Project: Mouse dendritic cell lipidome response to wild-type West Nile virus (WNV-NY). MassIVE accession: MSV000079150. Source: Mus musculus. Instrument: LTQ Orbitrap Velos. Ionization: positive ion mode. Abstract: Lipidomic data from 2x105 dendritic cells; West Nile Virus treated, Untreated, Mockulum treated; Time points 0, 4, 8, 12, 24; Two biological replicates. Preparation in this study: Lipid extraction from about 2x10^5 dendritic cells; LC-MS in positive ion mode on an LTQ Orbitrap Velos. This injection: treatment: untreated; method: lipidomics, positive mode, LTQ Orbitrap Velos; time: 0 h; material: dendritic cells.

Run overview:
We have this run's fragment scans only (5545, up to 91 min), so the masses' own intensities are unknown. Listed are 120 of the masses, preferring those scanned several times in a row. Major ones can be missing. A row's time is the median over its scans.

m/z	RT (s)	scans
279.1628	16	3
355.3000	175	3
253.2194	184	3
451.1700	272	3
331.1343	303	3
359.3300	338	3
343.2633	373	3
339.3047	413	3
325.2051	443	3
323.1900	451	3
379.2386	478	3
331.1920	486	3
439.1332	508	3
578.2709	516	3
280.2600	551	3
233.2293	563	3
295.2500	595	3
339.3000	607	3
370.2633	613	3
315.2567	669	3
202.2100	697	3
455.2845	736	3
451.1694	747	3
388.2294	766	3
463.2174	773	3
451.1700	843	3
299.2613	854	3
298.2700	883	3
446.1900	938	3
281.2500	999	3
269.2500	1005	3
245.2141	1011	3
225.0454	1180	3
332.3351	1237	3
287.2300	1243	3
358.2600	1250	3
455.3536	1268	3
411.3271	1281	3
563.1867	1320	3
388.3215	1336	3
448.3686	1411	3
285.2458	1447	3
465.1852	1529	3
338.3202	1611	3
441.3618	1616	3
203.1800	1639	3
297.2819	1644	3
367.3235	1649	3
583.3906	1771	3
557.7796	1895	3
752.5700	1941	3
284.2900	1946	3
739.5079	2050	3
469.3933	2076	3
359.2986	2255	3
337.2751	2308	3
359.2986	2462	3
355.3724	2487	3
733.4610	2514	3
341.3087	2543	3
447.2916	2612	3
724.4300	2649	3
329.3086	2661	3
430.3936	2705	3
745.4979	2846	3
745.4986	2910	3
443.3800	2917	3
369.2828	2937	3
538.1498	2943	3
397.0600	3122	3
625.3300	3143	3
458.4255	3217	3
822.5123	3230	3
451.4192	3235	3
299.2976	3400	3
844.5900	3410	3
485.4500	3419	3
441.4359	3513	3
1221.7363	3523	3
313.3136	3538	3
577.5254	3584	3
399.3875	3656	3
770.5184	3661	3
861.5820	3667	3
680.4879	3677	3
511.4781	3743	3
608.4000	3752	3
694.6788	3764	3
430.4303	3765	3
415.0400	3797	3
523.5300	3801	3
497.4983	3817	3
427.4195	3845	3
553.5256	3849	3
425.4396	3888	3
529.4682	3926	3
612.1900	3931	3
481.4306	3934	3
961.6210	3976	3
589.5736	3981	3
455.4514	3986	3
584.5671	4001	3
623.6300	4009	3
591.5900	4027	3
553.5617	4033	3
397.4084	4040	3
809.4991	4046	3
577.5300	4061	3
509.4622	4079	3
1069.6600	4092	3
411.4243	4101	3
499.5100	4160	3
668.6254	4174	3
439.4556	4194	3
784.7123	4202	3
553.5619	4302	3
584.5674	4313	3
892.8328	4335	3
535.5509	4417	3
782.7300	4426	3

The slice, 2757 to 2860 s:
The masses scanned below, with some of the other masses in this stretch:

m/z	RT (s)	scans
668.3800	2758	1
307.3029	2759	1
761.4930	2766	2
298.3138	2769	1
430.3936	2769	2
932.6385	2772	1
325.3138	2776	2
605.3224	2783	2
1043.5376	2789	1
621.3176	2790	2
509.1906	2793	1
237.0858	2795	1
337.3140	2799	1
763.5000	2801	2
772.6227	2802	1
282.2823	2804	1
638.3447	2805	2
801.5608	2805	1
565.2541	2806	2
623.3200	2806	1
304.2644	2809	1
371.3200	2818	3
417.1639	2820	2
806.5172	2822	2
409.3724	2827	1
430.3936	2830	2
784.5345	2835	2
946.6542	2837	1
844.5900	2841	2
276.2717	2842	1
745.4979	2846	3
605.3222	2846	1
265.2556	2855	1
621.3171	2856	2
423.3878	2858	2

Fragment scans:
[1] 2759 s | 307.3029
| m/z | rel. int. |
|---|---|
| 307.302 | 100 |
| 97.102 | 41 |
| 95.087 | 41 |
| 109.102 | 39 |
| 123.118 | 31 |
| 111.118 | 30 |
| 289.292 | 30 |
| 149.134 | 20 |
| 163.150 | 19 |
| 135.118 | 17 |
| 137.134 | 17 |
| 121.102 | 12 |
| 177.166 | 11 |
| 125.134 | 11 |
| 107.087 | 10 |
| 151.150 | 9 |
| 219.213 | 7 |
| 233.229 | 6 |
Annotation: Tentatively the lipid FA 21:1 (C21H40O2, [M+H-H2O]+). Estimated probability 0.52.
Fragment ions: m/z 95.087 C7H11+; m/z 97.102 C7H13+; m/z 107.087 C8H11+; m/z 109.102 C8H13+; m/z 111.118 C8H15+; m/z 121.102 C9H13+; m/z 123.118 C9H15+; m/z 125.134 C9H17+; m/z 135.118 C10H15+; m/z 137.134 C10H17+; m/z 149.134 C11H17+; m/z 151.150 C11H19+; m/z 163.150 C12H19+; m/z 177.166 C13H21+; m/z 219.213 C16H27+ (loss of C5H12O); m/z 233.229 C17H29+ (loss of C4H10O); m/z 289.292 C21H37+ (loss of H2O); m/z 307.302 precursor

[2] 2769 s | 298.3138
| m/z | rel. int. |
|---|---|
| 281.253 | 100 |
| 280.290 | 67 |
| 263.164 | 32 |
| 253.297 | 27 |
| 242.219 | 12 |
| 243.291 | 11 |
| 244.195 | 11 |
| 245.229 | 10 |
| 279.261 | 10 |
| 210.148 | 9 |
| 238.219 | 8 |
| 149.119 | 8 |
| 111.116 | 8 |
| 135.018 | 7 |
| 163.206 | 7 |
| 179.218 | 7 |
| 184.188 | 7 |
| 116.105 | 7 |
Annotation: Best ion formula, uncertain: C19H40NO+. This scan alone may not settle the call.

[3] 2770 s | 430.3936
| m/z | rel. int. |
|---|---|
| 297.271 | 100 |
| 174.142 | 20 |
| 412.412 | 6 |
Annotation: C25H52NO4+; most likely C25H51NO4 as [M+H]+. No structure assigned. Estimated probability 0.91. Class: Fatty Acyls. This scan alone may not settle the call.
Chance of each structure for C25H51NO4 [M+H]+: CCCCCCCCCCCCCCCC(=O)OC(C)CN(CC(C)O)CC(C)O (in silico): 0.16; other: 0.84

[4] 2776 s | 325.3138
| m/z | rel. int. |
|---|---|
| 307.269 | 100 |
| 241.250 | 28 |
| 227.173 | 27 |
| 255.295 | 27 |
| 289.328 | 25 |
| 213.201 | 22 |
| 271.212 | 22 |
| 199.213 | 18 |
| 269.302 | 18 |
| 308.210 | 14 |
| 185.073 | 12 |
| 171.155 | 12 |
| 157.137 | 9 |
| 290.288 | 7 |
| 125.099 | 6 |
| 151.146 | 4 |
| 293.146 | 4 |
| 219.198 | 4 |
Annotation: Best ion formula, uncertain: C21H41O2+. This scan alone may not settle the call. Some main peaks are unassigned, so the spectrum may be mixed.

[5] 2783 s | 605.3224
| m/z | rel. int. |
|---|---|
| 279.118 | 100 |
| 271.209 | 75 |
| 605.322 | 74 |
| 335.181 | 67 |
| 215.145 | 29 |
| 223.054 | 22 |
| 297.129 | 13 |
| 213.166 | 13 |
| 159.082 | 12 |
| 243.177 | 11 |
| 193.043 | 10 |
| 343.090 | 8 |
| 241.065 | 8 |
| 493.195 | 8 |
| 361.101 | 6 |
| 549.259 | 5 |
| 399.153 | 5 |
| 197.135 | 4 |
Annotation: Bis (2,4-di-tert-butylphenyl) pentaerythritol diphosphite, CC(C)(C)c1ccc(OP2OCC3(CO2)COP(Oc2ccc(C(C)(C)C)cc2C(C)(C)C)OC3)c(C(C)(C)C)c1 or a close isomer (C33H50O6P2, [M+H]+). Estimated probability 0.91. Class: Benzene and substituted derivatives.
Fragment ions: m/z 159.082 C11H11O+; m/z 197.135 C15H17+; m/z 213.166 C16H21+; m/z 215.145 C15H19O+; m/z 243.177 C17H23O+; m/z 271.209 C19H27O+; m/z 343.090 C15H21O5P2+; m/z 361.101 C15H23O6P2+; m/z 399.153 C19H29O5P2+; m/z 493.195 C25H35O6P2+; m/z 549.259 C29H43O6P2+ (loss of C4H8); m/z 605.322 precursor
Chance of each structure for C33H50O6P2 [M+H]+: Bis (2,4-di-tert-butylphenyl) pentaerythritol diphosphite, CC(C)(C)c1ccc(OP2OCC3(CO2)COP(Oc2ccc(C(C)(C)C)cc2C(C)(C)C)OC3)c(C(C)(C)C)c1: 0.41; other: 0.59

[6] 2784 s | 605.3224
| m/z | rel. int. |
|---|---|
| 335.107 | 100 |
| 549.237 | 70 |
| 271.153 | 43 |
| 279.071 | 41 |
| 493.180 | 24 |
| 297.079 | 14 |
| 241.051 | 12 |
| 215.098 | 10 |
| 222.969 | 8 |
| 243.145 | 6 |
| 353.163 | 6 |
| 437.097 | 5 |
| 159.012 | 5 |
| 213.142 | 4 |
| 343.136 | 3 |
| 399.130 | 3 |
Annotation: The ion is C33H51O6P2+. This scan alone may not settle the call.

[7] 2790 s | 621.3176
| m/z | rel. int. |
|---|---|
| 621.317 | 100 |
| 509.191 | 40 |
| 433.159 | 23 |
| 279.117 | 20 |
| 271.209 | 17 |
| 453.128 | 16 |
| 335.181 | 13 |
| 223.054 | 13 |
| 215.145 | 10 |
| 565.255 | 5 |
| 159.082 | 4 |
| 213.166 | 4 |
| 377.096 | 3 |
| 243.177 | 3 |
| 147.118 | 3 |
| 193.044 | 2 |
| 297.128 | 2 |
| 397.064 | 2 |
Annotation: C33H51O7P2+; most likely C33H50O7P2 as [M+H]+. No structure assigned. Estimated probability 0.96. Class: Benzene and substituted derivatives.
Fragment ions: m/z 147.118 C11H15+; m/z 159.082 C11H11O+; m/z 213.166 C16H21+; m/z 215.145 C15H19O+; m/z 243.177 C17H23O+; m/z 271.209 C19H27O+; m/z 377.096 C15H23O7P2+; m/z 397.064 C17H19O7P2+; m/z 433.159 C19H31O7P2+; m/z 453.128 C21H27O7P2+; m/z 509.191 C25H35O7P2+; m/z 565.255 C29H43O7P2+ (loss of C4H8); m/z 621.317 precursor

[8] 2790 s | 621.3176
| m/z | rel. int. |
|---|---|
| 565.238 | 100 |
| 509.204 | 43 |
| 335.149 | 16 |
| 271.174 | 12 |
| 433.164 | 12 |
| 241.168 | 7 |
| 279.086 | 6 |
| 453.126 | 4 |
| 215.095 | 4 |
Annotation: The ion is C33H51O7P2+. This scan alone may not settle the call. Some main peaks are unassigned, so the spectrum may be mixed.

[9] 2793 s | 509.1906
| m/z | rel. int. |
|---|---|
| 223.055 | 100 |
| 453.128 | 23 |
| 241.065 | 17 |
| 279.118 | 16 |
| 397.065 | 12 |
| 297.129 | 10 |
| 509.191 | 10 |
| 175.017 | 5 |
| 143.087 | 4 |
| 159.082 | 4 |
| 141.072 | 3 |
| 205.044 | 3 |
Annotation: Reads as metal adduct ion. Estimated probability 0.66.

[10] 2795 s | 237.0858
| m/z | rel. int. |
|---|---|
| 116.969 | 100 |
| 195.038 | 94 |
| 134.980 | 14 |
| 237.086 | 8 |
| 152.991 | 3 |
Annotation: Probably not a sample metabolite as such: calcium adduct ion, CaC8H21O3S+. This scan alone may not settle the call. Estimated probability 0.83.

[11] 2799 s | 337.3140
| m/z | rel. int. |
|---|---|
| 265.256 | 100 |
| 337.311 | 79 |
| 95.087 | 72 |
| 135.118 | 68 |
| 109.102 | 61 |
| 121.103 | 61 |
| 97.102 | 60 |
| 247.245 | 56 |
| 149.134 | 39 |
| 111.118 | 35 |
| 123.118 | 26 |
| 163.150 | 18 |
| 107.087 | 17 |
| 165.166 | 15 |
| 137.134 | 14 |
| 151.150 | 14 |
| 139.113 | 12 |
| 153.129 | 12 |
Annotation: C22H41O2+; most likely C22H40O2 as [M+H]+. No structure assigned. Estimated probability 0.73.
Fragment ions: m/z 95.087 C7H11+; m/z 97.102 C7H13+; m/z 107.087 C8H11+; m/z 109.102 C8H13+; m/z 111.118 C8H15+; m/z 121.103 C9H13+; m/z 123.118 C9H15+; m/z 135.118 C10H15+; m/z 137.134 C10H17+; m/z 139.113 C9H15O+; m/z 149.134 C11H17+; m/z 151.150 C11H19+; m/z 153.129 C10H17O+; m/z 163.150 C12H19+; m/z 165.166 C12H21+; m/z 247.245 C18H31+ (loss of C4H10O2); m/z 265.256 C18H33O+ (loss of C4H8O); m/z 337.311 precursor

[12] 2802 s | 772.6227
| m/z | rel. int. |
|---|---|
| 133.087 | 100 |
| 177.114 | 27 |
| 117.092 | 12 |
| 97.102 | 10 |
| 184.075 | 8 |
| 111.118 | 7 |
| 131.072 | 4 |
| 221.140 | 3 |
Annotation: [M+NH4]+ of C40H82O12; a weak lead is CCCCCCCCCCCCCCCCCCOCCOCCOCCOCCOCCOCCOCCOCCOCCOCCOCCO or something close to it. Estimated probability 0.52. Class: Organooxygen compounds.
Fragment ions: m/z 97.102 C7H13+; m/z 111.118 C8H15+; m/z 117.092 C6H13O2+; m/z 133.087 C6H13O3+; m/z 177.114 C8H17O4+
Chance of each structure for C40H82O12 [M+NH4]+: CCCCCCCCCCCCCCCCCCOCCOCCOCCOCCOCCOCCOCCOCCOCCOCCOCCO: 0.45; other: 0.55

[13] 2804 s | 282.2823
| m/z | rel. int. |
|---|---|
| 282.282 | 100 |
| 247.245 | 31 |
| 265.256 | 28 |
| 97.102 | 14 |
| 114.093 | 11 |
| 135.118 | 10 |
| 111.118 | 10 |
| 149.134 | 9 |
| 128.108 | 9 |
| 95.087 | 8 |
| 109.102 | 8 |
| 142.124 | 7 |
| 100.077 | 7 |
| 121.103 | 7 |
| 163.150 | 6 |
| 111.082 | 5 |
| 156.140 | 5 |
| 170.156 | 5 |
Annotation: Likely the lipid FA 18:1 amide (C18H35NO, [M+H]+). Estimated probability 0.75.
Fragment ions: m/z 95.087 C7H11+; m/z 97.102 C7H13+; m/z 100.077 C5H10NO+; m/z 109.102 C8H13+; m/z 111.082 C7H11O+; m/z 111.118 C8H15+; m/z 114.093 C6H12NO+; m/z 121.103 C9H13+; m/z 128.108 C7H14NO+; m/z 135.118 C10H15+; m/z 142.124 C8H16NO+; m/z 149.134 C11H17+; m/z 156.140 C9H18NO+; m/z 170.156 C10H20NO+; m/z 247.245 C18H31+ (loss of H2O + NH3); m/z 265.256 C18H33O+ (loss of NH3); m/z 282.282 precursor

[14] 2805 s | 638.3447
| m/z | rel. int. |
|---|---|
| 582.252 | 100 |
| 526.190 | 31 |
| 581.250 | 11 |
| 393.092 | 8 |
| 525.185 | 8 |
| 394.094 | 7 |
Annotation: Best ion formula, uncertain: C33H54NO7P2+. This ion alone may not settle the call. Some main peaks are unassigned, so the spectrum may be mixed.

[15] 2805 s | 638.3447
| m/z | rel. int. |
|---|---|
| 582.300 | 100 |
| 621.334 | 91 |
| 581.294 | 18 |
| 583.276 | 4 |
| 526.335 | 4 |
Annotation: Best ion formula, uncertain: C33H54NO7P2+. This ion alone may not settle the call. Some main peaks are unassigned, so the spectrum may be mixed.

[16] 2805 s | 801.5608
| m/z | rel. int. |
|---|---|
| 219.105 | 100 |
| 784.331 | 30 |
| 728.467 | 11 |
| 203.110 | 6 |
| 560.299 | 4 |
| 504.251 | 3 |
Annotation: Best ion formula, uncertain: C48H73N4O6+. This ion alone may not settle the call. Estimated probability 0.68.
Fragment ions: m/z 203.110 C13H15O2+; m/z 219.105 C13H15O3+; m/z 728.467 C44H62N3O6+ (loss of C4H11N)

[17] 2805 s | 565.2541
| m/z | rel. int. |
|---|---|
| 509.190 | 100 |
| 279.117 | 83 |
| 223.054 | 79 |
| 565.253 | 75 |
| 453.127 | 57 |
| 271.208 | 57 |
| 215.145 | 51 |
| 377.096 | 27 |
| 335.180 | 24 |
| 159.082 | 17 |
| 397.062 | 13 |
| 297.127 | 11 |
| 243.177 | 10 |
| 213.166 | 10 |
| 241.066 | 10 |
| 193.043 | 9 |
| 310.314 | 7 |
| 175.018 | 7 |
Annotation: Best ion formula, uncertain: C29H43O7P2+. Estimated probability 0.58.
Fragment ions: m/z 159.082 C11H11O+; m/z 175.018 C6H8O4P+; m/z 213.166 C16H21+; m/z 215.145 C15H19O+; m/z 243.177 C17H23O+; m/z 271.208 C19H27O+; m/z 377.096 C15H23O7P2+; m/z 397.062 C17H19O7P2+; m/z 453.127 C21H27O7P2+; m/z 509.190 C25H35O7P2+ (loss of C4H8); m/z 565.253 precursor

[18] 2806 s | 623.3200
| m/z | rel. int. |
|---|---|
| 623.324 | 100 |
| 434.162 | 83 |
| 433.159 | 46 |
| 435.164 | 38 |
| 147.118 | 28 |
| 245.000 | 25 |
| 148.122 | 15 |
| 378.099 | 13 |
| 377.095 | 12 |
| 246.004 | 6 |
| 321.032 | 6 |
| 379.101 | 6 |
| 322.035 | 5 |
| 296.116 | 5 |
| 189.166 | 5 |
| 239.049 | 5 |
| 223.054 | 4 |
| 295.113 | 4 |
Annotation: Best ion formula, uncertain: C33H51O7P2+. The selected precursor is its M+2 isotope peak. Estimated probability 0.67.

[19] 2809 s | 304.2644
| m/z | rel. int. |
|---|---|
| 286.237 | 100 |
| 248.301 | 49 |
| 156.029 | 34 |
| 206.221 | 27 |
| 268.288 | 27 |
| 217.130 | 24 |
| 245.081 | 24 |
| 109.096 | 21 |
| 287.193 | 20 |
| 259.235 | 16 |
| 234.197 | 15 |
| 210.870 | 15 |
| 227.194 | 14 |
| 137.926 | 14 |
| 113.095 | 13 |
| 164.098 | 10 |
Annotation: The ion is C18H35NNaO+. This ion alone may not settle the call.

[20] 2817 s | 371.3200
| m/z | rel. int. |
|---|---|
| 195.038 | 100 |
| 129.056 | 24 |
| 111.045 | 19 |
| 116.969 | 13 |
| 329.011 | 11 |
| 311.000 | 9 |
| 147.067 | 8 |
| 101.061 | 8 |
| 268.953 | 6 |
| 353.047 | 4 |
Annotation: The ion is C22H43O4+. This scan alone may not settle the call. Some main peaks are unassigned, so the spectrum may be mixed.

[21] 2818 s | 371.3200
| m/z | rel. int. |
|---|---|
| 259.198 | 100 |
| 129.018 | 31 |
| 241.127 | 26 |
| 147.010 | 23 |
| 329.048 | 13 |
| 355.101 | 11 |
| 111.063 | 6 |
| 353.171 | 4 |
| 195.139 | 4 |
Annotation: The ion is C22H43O4+. This scan alone may not settle the call. Some main peaks are unassigned, so the spectrum may be mixed.

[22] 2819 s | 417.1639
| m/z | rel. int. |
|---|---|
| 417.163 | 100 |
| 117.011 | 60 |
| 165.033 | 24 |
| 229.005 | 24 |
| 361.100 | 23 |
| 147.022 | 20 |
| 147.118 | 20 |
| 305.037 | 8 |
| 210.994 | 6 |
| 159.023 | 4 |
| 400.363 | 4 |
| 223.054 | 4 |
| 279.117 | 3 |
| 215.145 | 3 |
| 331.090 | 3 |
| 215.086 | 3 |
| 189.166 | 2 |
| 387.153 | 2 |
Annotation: [M+H]+ of C19H30O6P2; a weak lead is CC(C)(C)c1ccc(OP2OCC3(COP(O)OC3)CO2)c(C(C)(C)C)c1 or something close to it. Estimated probability 0.52.
Fragment ions: m/z 147.022 C5H8O3P+; m/z 147.118 C11H15+; m/z 159.023 C6H8O3P+; m/z 189.166 C14H21+; m/z 210.994 C5H9O5P2+; m/z 215.145 C15H19O+; m/z 305.037 C11H15O6P2+; m/z 331.090 C14H21O5P2+ (loss of C5H10O); m/z 361.100 C15H23O6P2+ (loss of C4H8); m/z 417.163 precursor
Chance of each structure for C19H30O6P2 [M+H]+: CC(C)(C)c1ccc(OP2OCC3(COP(O)OC3)CO2)c(C(C)(C)C)c1: 0.34; CC(C)(C)c1cccc(C(C)(C)C)c1OP1OCC2(COP(O)OC2)CO1 (in silico): 0.03; other: 0.63

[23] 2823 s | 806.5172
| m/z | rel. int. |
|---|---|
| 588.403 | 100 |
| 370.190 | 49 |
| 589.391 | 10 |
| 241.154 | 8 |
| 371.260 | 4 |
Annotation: C48H69N3NaO6+; most likely C48H69N3O6 as [M+Na]+. No structure assigned. Estimated probability 0.75. Class: Benzene and substituted derivatives. This scan alone may not settle the call.

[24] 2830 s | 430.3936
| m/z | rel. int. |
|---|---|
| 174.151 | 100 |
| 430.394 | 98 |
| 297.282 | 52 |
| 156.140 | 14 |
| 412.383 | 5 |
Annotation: C25H52NO4+; most likely C25H51NO4 as [M+H]+. No structure assigned. Estimated probability 0.98. Class: Fatty Acyls.
Fragment ions: m/z 156.140 C9H18NO+; m/z 174.151 C9H20NO2+; m/z 297.282 C19H37O2+; m/z 412.383 C25H50NO3+ (loss of H2O); m/z 430.394 precursor
Chance of each structure for C25H51NO4 [M+H]+: CCCCCCCCCCCCCCCC(=O)OC(C)CN(CC(C)O)CC(C)O (in silico): 0.17; other: 0.83

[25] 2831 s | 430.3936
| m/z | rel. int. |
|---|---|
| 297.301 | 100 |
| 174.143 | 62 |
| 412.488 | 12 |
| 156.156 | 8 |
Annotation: The ion is C25H52NO4+. This scan alone may not settle the call.

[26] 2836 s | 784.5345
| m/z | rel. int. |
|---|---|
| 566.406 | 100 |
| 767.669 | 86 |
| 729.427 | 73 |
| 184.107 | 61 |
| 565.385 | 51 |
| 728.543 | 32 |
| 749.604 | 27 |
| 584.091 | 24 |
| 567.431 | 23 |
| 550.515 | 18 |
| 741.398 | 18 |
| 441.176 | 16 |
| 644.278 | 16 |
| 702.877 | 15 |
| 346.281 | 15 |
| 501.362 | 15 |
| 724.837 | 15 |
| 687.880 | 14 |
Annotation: Best ion formula, uncertain: C48H70N3O6+. This ion alone may not settle the call.

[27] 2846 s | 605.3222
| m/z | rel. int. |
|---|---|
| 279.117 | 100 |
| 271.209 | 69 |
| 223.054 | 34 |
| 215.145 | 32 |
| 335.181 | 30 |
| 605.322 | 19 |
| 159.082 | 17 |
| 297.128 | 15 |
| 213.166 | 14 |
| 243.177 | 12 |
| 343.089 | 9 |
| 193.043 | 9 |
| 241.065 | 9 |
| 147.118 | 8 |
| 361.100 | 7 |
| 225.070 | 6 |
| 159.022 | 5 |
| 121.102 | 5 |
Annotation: Bis (2,4-di-tert-butylphenyl) pentaerythritol diphosphite, CC(C)(C)c1ccc(OP2OCC3(CO2)COP(Oc2ccc(C(C)(C)C)cc2C(C)(C)C)OC3)c(C(C)(C)C)c1 or a close isomer (C33H50O6P2, [M+H]+). Estimated probability 0.91. Class: Benzene and substituted derivatives.
Fragment ions: m/z 121.102 C9H13+; m/z 147.118 C11H15+; m/z 159.022 C6H8O3P+; m/z 159.082 C11H11O+; m/z 213.166 C16H21+; m/z 215.145 C15H19O+; m/z 243.177 C17H23O+; m/z 271.209 C19H27O+; m/z 343.089 C15H21O5P2+; m/z 361.100 C15H23O6P2+; m/z 605.322 precursor
Chance of each structure for C33H50O6P2 [M+H]+: Bis (2,4-di-tert-butylphenyl) pentaerythritol diphosphite, CC(C)(C)c1ccc(OP2OCC3(CO2)COP(Oc2ccc(C(C)(C)C)cc2C(C)(C)C)OC3)c(C(C)(C)C)c1: 0.41; other: 0.59

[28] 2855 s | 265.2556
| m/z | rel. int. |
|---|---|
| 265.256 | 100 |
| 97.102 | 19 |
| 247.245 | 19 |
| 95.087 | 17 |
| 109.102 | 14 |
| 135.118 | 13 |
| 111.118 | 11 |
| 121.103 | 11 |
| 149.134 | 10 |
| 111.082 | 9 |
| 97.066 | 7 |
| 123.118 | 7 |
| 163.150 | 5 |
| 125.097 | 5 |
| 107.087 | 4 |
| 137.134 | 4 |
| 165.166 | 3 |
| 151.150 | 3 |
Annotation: Best ion formula, uncertain: C18H33O+. Estimated probability 0.80.
Fragment ions: m/z 95.087 C7H11+; m/z 97.066 C6H9O+; m/z 97.102 C7H13+; m/z 107.087 C8H11+; m/z 109.102 C8H13+; m/z 111.082 C7H11O+; m/z 111.118 C8H15+; m/z 121.103 C9H13+; m/z 123.118 C9H15+; m/z 125.097 C8H13O+; m/z 135.118 C10H15+; m/z 137.134 C10H17+; m/z 149.134 C11H17+; m/z 151.150 C11H19+; m/z 163.150 C12H19+; m/z 165.166 C12H21+; m/z 247.245 C18H31+ (loss of H2O); m/z 265.256 precursor

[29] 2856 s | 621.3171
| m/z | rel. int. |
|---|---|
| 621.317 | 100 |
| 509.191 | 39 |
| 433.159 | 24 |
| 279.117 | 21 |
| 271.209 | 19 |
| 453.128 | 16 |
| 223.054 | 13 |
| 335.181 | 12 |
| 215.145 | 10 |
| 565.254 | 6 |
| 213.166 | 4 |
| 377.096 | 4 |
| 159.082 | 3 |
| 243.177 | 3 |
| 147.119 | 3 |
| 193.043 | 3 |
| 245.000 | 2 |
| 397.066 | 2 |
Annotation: C33H51O7P2+; most likely C33H50O7P2 as [M+H]+. No structure assigned. Estimated probability 0.96. Class: Benzene and substituted derivatives.
Fragment ions: m/z 147.119 C11H15+; m/z 159.082 C11H11O+; m/z 213.166 C16H21+; m/z 215.145 C15H19O+; m/z 243.177 C17H23O+; m/z 271.209 C19H27O+; m/z 377.096 C15H23O7P2+; m/z 397.066 C17H19O7P2+; m/z 433.159 C19H31O7P2+; m/z 453.128 C21H27O7P2+; m/z 509.191 C25H35O7P2+; m/z 565.254 C29H43O7P2+ (loss of C4H8); m/z 621.317 precursor

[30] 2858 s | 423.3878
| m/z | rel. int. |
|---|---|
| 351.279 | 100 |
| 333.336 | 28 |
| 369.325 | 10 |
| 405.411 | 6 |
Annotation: Best ion formula, uncertain: C27H51O3+. This scan alone may not settle the call. Some main peaks are unassigned, so the spectrum may be mixed.

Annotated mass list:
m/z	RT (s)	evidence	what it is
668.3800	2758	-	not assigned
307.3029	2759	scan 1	tentatively FA 21:1, C21H40O2 [M+H-H2O]+
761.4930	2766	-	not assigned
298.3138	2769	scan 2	tentatively C19H40NO+
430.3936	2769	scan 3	probably C25H51NO4 [M+H]+
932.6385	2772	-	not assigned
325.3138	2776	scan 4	tentatively C21H41O2+ (the spectrum may be mixed)
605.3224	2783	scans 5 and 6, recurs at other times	Bis (2,4-di-tert-butylphenyl) pentaerythritol diphosphite or an isomer, C33H50O6P2 [M+H]+, usually a lab contaminant (perhaps background, or a peak's tail)
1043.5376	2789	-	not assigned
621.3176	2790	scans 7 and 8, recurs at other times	probably C33H50O7P2 [M+H]+ (perhaps background, or a peak's tail)
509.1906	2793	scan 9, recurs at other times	probably a metal adduct ion (perhaps background, or a peak's tail)
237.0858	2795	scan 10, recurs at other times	probably a calcium adduct ion (perhaps background, or a peak's tail)
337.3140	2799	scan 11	probably C22H40O2 [M+H]+
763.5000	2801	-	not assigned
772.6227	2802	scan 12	tentatively CCCCCCCCCCCCCCCCCCOCCOCCOCCOCCOCCOCCOCCOCCOCCOCCOCCO or an isomer, C40H82O12 [M+NH4]+, usually a lab contaminant
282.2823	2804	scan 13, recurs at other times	likely FA 18:1 amide, C18H35NO [M+H]+, usually a lab contaminant (perhaps background, or a peak's tail)
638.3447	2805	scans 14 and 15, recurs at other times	tentatively C33H54NO7P2+ (the spectrum may be mixed) (perhaps background, or a peak's tail)
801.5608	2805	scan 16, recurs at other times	tentatively C48H73N4O6+ (perhaps background, or a peak's tail)
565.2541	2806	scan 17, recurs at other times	tentatively C29H43O7P2+ (perhaps background, or a peak's tail)
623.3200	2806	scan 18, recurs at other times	perhaps an isotope peak of C33H51O7P2+ (perhaps background, or a peak's tail)
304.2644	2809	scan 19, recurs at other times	probably C18H35NNaO+ (perhaps background, or a peak's tail)
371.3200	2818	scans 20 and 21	probably C22H43O4+ (the spectrum may be mixed)
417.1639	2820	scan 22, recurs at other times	tentatively CC(C)(C)c1ccc(OP2OCC3(COP(O)OC3)CO2)c(C(C)(C)C)c1 or an isomer, C19H30O6P2 [M+H]+, usually a lab contaminant (perhaps background, or a peak's tail)
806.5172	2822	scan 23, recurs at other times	probably C48H69N3O6 [M+Na]+ (perhaps background, or a peak's tail)
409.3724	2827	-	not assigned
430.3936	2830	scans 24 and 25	probably C25H51NO4 [M+H]+
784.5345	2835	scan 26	tentatively C48H70N3O6+
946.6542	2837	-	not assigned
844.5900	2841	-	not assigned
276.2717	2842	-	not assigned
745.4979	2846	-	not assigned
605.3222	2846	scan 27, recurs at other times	Bis (2,4-di-tert-butylphenyl) pentaerythritol diphosphite or an isomer, C33H50O6P2 [M+H]+, usually a lab contaminant (perhaps background, or a peak's tail)
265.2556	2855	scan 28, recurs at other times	tentatively C18H33O+ (perhaps background, or a peak's tail)
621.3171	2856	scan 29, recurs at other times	probably C33H50O7P2 [M+H]+ (perhaps background, or a peak's tail)
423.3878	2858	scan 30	tentatively C27H51O3+ (the spectrum may be mixed)